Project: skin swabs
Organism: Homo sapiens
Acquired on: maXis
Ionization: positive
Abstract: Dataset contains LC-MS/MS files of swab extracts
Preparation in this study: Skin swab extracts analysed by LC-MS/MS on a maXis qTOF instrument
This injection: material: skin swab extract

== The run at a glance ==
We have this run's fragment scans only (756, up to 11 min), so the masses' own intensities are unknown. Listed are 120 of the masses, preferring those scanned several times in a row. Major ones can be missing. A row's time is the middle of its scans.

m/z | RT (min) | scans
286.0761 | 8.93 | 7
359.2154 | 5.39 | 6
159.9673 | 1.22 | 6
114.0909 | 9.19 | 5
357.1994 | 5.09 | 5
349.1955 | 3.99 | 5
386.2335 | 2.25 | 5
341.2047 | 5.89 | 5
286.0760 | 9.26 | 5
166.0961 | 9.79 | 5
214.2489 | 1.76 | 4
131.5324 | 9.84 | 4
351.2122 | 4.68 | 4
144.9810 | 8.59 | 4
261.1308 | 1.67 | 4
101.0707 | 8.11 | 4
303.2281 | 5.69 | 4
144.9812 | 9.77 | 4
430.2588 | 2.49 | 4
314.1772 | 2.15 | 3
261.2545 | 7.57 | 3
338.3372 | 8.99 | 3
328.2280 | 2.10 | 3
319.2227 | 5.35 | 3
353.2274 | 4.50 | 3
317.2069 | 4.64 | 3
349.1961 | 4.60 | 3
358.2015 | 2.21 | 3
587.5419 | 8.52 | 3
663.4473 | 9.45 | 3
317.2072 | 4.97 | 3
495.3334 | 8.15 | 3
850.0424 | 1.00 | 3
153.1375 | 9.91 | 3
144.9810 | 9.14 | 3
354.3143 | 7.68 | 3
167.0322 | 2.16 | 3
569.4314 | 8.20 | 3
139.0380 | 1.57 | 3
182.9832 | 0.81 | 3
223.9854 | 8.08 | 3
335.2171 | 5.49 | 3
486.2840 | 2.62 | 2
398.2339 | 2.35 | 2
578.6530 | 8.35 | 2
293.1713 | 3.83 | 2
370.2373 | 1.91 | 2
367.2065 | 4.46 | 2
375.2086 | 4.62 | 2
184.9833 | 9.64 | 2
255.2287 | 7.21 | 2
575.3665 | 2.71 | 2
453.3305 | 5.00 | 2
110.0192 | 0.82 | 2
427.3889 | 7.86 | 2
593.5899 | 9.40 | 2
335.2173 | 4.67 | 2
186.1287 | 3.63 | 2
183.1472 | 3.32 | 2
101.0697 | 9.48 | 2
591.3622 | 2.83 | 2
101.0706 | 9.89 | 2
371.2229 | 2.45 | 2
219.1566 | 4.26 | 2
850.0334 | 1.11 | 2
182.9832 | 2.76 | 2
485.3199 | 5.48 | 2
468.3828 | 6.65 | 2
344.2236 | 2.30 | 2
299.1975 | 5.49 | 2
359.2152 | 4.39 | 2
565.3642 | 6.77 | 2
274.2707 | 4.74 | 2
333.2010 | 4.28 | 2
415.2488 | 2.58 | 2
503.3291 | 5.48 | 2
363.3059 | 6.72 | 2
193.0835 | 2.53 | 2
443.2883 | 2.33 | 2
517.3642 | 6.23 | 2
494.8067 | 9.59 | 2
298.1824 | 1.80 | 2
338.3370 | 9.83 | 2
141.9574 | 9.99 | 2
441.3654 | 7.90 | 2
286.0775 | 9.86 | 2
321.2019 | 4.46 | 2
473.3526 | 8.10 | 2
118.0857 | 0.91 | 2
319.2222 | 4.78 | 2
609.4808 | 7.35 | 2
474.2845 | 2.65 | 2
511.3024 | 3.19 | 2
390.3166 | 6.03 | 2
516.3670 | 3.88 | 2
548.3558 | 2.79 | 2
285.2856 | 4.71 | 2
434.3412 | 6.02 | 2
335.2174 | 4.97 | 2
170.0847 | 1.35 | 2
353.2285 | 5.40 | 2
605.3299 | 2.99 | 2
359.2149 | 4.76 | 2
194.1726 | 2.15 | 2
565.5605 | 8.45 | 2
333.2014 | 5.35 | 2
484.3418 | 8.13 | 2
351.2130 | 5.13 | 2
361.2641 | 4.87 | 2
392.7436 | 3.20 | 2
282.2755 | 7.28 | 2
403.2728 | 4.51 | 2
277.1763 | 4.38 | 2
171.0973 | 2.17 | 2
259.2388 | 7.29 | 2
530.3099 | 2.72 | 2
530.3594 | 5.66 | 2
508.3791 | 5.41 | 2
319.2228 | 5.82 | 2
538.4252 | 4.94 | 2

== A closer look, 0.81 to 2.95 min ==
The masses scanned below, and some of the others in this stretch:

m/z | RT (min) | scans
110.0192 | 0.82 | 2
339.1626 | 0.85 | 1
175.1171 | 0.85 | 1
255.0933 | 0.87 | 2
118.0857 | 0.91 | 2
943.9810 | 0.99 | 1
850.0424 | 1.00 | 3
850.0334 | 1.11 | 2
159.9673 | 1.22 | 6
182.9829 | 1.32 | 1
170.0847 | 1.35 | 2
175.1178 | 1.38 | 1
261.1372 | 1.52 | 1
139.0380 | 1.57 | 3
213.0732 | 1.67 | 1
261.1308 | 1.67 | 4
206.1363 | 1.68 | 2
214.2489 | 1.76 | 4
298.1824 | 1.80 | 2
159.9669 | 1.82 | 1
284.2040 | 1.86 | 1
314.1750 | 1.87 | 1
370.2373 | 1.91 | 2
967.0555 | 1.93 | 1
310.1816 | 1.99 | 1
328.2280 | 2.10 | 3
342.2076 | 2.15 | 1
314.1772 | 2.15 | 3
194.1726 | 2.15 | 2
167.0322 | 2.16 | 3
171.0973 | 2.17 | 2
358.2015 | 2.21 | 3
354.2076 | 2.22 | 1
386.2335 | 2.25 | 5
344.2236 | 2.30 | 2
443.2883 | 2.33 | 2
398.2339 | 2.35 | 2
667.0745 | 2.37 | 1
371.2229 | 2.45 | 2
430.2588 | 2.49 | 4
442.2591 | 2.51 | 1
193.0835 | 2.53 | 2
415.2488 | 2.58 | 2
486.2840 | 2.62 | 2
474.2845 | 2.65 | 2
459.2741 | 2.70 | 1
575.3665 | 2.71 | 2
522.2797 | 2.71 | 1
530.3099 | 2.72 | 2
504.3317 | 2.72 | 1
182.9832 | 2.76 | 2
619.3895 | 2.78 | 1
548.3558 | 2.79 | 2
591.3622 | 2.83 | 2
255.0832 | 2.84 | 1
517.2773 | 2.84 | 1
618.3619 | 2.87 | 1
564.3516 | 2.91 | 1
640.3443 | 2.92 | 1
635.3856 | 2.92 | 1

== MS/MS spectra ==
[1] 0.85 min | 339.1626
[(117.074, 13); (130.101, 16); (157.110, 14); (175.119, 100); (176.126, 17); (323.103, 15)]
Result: Tentative composition C15H23N4O5+.
Peaks:
  m/z 175.119 C6H15N4O2+ (C9H8O3 lost)

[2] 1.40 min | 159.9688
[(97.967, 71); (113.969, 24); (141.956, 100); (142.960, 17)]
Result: Tentative composition C4H2NO4S+. This scan alone may not settle the call.

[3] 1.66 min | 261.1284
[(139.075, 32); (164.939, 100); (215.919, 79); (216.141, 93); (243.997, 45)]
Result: Tentative composition C10H22NaO6+. This ion alone may not settle the call.

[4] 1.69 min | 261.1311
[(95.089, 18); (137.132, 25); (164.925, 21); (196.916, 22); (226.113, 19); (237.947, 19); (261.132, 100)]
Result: Tentative composition C10H22NaO6+. This ion alone may not settle the call.

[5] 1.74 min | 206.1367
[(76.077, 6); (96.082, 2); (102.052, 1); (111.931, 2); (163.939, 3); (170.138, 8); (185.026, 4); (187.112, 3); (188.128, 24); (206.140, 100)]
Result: [M+H]+ of C9H19NO4; best candidate, uncertain: Dexpanthenol, CC(C)(CO)C(O)C(=O)NCCCO.
Peaks:
  m/z 76.077 C3H10NO+ (C6H10O3 lost)
  m/z 96.082 C6H10N+
  m/z 188.128 C9H18NO3+ (H2O lost)
  m/z 206.140 C9H20NO4+ (precursor)
Structure candidates for C9H19NO4 [M+H]+, most likely first:
  Dexpanthenol, CC(C)(CO)C(O)C(=O)NCCCO (0.56)
  not listed (0.44)

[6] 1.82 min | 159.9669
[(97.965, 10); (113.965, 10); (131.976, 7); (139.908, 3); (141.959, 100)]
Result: Tentative composition C4H2NO4S+.
Peaks:
  m/z 113.965 C3NO2S+ (CH2O2 lost)
  m/z 131.976 C3H2NO3S+ (CO lost)
  m/z 141.959 C4NO3S+ (H2O lost)

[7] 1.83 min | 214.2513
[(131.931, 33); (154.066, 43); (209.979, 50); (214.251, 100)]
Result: Tentative composition C14H32N+. Some main peaks are unassigned, so the spectrum may be mixed.

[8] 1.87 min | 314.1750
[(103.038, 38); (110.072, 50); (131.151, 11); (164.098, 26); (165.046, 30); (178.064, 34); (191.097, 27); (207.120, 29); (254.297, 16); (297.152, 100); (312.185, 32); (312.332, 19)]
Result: Tentative composition C19H24NO3+. This scan alone may not settle the call.
Peaks:
  m/z 103.038 C4H7O3+
  m/z 297.152 C19H21O3+ (NH3 lost)

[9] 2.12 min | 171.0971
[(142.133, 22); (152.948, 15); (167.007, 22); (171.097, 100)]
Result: The ion is C7H16NaO3+. This ion alone may not settle the call.

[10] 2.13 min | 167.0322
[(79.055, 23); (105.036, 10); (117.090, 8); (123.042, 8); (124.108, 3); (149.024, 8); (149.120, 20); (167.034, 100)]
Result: Neutral losses: CO2 to 123.042. Formula: undetermined. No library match.

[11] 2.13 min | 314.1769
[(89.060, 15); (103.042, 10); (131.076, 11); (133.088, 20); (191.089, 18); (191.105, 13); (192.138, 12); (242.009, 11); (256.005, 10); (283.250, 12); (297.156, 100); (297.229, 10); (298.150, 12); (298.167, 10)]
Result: The ion is C19H24NO3+. This scan alone may not settle the call. Some main peaks are unassigned, so the spectrum may be mixed.

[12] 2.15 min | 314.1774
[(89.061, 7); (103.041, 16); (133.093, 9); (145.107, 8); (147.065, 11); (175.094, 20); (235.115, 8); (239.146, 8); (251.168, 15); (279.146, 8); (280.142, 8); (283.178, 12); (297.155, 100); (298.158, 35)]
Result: Ion C12H28NO8+, likely [M+NH4]+ of C12H24O8; structure open. This scan alone may not settle the call.
Peaks:
  m/z 89.061 C4H9O2+
  m/z 103.041 C4H7O3+
  m/z 147.065 C6H11O4+
  m/z 235.115 C10H19O6+
  m/z 279.146 C12H23O7+ (H2O + NH3 lost)
  m/z 280.142 C11H22NO7+
  m/z 297.155 C12H25O8+ (NH3 lost)

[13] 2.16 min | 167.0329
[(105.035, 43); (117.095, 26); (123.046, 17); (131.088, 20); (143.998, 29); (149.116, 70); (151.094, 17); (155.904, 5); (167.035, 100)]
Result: Tentative composition C8H7O4+. This scan alone may not settle the call. Some main peaks are unassigned, so the spectrum may be mixed.

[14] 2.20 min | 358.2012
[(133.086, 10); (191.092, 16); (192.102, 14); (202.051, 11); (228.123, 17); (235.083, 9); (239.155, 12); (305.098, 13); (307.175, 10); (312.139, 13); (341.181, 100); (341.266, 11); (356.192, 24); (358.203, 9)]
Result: Tentative composition C21H28NO4+. This scan alone may not settle the call. Some main peaks are unassigned, so the spectrum may be mixed.

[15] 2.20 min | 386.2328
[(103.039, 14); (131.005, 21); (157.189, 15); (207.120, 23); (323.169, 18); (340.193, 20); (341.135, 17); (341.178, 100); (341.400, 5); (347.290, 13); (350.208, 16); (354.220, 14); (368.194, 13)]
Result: Neutral losses: C2H7N to 341.178, C2H6O to 340.193. Formula: undetermined. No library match.

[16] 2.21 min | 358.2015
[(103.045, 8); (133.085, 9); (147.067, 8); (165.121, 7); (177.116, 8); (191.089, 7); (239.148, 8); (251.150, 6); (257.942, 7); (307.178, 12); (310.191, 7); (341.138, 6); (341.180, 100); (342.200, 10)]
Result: Tentative composition C21H28NO4+. This scan alone may not settle the call.

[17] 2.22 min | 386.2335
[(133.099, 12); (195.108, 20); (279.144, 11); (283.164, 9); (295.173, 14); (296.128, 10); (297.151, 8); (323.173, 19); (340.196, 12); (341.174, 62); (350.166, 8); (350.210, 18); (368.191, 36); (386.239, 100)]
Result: Neutral losses: 2 H2O to 350.210, C2H7N to 341.174. Formula: undetermined. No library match.

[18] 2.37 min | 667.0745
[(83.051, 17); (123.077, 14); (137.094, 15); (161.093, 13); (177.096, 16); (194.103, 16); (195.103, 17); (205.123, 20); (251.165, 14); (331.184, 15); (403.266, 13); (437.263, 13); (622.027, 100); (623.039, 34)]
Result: By mass alone: 83.051 C5H7O+. Formula: undetermined. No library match.

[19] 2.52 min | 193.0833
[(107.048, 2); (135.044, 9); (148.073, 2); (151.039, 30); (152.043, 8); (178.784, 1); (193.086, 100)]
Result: Tentative composition C11H13O3+.
Peaks:
  m/z 107.048 C7H7O+ (C4H6O2 lost)
  m/z 135.044 C8H7O2+ (C3H6O lost)
  m/z 151.039 C8H7O3+ (C3H6 lost)
  m/z 193.086 C11H13O3+ (precursor)

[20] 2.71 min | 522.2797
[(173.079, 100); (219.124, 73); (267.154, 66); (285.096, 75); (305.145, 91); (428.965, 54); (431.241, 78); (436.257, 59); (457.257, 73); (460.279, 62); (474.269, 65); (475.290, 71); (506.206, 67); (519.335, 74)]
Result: Formula candidates: C26H40N3O8+, score 0.09. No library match.

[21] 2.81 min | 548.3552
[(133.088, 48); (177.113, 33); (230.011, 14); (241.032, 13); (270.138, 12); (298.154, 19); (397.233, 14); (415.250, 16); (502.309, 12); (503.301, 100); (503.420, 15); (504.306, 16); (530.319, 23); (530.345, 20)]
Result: Neutral losses: H2O to 530.345, C2H7N to 503.301, C2H6O to 502.309. Formula: undetermined. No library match.

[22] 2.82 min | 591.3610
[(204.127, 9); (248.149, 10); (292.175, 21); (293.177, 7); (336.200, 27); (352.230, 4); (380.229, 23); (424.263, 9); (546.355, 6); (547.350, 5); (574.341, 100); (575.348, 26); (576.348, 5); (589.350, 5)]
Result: Tentative composition C26H55O14+. This scan alone may not settle the call.

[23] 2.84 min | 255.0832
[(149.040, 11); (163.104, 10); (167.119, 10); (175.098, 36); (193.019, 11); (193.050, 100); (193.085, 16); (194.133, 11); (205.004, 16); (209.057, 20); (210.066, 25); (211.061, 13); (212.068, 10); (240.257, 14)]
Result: The ion is C12H15O6+. This scan alone may not settle the call.

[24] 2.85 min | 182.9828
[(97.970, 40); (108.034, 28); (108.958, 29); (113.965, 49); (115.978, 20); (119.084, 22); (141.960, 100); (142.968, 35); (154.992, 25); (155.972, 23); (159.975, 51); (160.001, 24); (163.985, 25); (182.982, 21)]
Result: Likely inorganic or metal-containing ion. This scan alone may not settle the call.

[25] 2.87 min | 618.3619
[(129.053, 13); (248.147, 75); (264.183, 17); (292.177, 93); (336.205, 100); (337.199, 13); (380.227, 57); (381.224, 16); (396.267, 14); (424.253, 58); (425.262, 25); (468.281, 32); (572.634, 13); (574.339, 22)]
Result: Formula candidates: C27H57NO12P+, score 0.17; C34H52NO9+, score 0.15. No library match.

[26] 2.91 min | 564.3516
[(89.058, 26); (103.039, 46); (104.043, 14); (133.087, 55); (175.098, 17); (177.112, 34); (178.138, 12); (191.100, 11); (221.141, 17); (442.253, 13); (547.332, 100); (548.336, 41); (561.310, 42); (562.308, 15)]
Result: Likely dodecaethylene glycol, OCCOCCOCCOCCOCCOCCOCCOCCOCCOCCOCCOCCO (C24H50O13, [M+NH4]+). This scan alone may not settle the call.
Peaks:
  m/z 89.058 C4H9O2+ (piece *CCOCCO)
  m/z 103.039 C4H7O3+
  m/z 133.087 C6H13O3+ (piece *CCOCCOCCO)
  m/z 175.098 C8H15O4+
  m/z 177.112 C8H17O4+ (piece *CCOCCOCCOCCO)
  m/z 547.332 C24H51O13+ (NH3 lost)
Structure candidates for C24H50O13 [M+NH4]+, most likely first:
  dodecaethylene glycol, OCCOCCOCCOCCOCCOCCOCCOCCOCCOCCOCCOCCO (0.75)
  not listed (0.25)

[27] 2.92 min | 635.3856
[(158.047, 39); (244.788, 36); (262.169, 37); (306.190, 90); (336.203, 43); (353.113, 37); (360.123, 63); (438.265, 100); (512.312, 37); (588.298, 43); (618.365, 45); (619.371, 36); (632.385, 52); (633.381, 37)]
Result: Tentative composition C28H59O15+. This scan alone may not settle the call. Some main peaks are unassigned, so the spectrum may be mixed.

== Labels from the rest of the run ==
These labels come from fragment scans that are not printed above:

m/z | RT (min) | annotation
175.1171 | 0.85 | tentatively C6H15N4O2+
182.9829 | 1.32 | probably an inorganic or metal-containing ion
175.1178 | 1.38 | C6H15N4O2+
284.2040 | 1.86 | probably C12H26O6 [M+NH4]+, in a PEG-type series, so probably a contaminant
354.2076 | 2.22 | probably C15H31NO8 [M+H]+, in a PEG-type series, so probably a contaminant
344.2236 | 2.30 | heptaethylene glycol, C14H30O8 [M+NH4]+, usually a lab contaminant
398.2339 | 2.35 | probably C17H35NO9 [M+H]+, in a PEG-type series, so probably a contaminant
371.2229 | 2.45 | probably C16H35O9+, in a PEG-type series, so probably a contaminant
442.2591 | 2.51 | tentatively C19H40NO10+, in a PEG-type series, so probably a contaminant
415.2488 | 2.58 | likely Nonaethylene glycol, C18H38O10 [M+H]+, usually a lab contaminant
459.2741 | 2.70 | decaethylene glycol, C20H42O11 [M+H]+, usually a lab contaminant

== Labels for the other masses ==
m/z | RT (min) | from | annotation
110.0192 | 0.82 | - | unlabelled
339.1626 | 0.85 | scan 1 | tentatively C15H23N4O5+
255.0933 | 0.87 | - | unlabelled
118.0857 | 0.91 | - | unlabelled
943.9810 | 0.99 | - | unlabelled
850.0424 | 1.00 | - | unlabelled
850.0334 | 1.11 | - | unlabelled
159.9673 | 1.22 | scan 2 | tentatively C4H2NO4S+
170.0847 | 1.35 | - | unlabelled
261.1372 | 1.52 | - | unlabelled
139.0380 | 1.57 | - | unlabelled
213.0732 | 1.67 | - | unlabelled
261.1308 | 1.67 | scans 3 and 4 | tentatively C10H22NaO6+
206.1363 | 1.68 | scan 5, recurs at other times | tentatively Dexpanthenol, C9H19NO4 [M+H]+ (perhaps background, or a peak's tail)
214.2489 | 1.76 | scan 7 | tentatively C14H32N+ (the spectrum may be mixed)
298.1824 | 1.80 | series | likely an ethoxylated polymer, in a series with steps of C2H4O
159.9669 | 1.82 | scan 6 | tentatively C4H2NO4S+
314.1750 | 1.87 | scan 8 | tentatively C19H24NO3+
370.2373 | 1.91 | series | likely an ethoxylated polymer, in a series with steps of C2H4O
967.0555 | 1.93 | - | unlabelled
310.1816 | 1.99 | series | likely an ethoxylated polymer, in a series with steps of C2H4O
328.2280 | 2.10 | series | likely an ethoxylated polymer, in a series with steps of C2H4O
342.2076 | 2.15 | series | likely an ethoxylated polymer, in a series with steps of C2H4O
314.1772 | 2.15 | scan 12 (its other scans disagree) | probably C12H24O8 [M+NH4]+
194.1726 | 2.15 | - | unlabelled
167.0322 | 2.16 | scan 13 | tentatively C8H7O4+ (the spectrum may be mixed)
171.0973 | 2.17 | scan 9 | probably C7H16NaO3+
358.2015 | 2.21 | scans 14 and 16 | tentatively C21H28NO4+ (the spectrum may be mixed)
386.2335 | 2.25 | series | likely an ethoxylated polymer, in a series with steps of C2H4O
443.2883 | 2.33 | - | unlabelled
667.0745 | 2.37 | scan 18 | unlabelled
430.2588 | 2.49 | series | likely an ethoxylated polymer, in a series with steps of C2H4O
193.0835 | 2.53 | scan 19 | tentatively C11H13O3+
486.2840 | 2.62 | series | likely an ethoxylated polymer, in a series with steps of C2H4O
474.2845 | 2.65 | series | likely an ethoxylated polymer, in a series with steps of C2H4O
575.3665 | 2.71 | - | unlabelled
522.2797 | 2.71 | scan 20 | unlabelled
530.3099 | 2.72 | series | likely an ethoxylated polymer, in a series with steps of C2H4O
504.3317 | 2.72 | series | likely an ethoxylated polymer, in a series with steps of C2H4O
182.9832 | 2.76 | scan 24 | probably an inorganic or metal-containing ion
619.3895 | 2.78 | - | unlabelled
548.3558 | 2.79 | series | likely an ethoxylated polymer, in a series with steps of C2H4O
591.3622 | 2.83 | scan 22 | tentatively C26H55O14+
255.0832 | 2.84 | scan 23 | probably C12H15O6+
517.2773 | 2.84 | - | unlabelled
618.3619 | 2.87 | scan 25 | unlabelled
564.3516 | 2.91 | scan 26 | likely dodecaethylene glycol, C24H50O13 [M+NH4]+, usually a lab contaminant
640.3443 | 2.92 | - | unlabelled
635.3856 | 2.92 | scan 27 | tentatively C28H59O15+ (the spectrum may be mixed)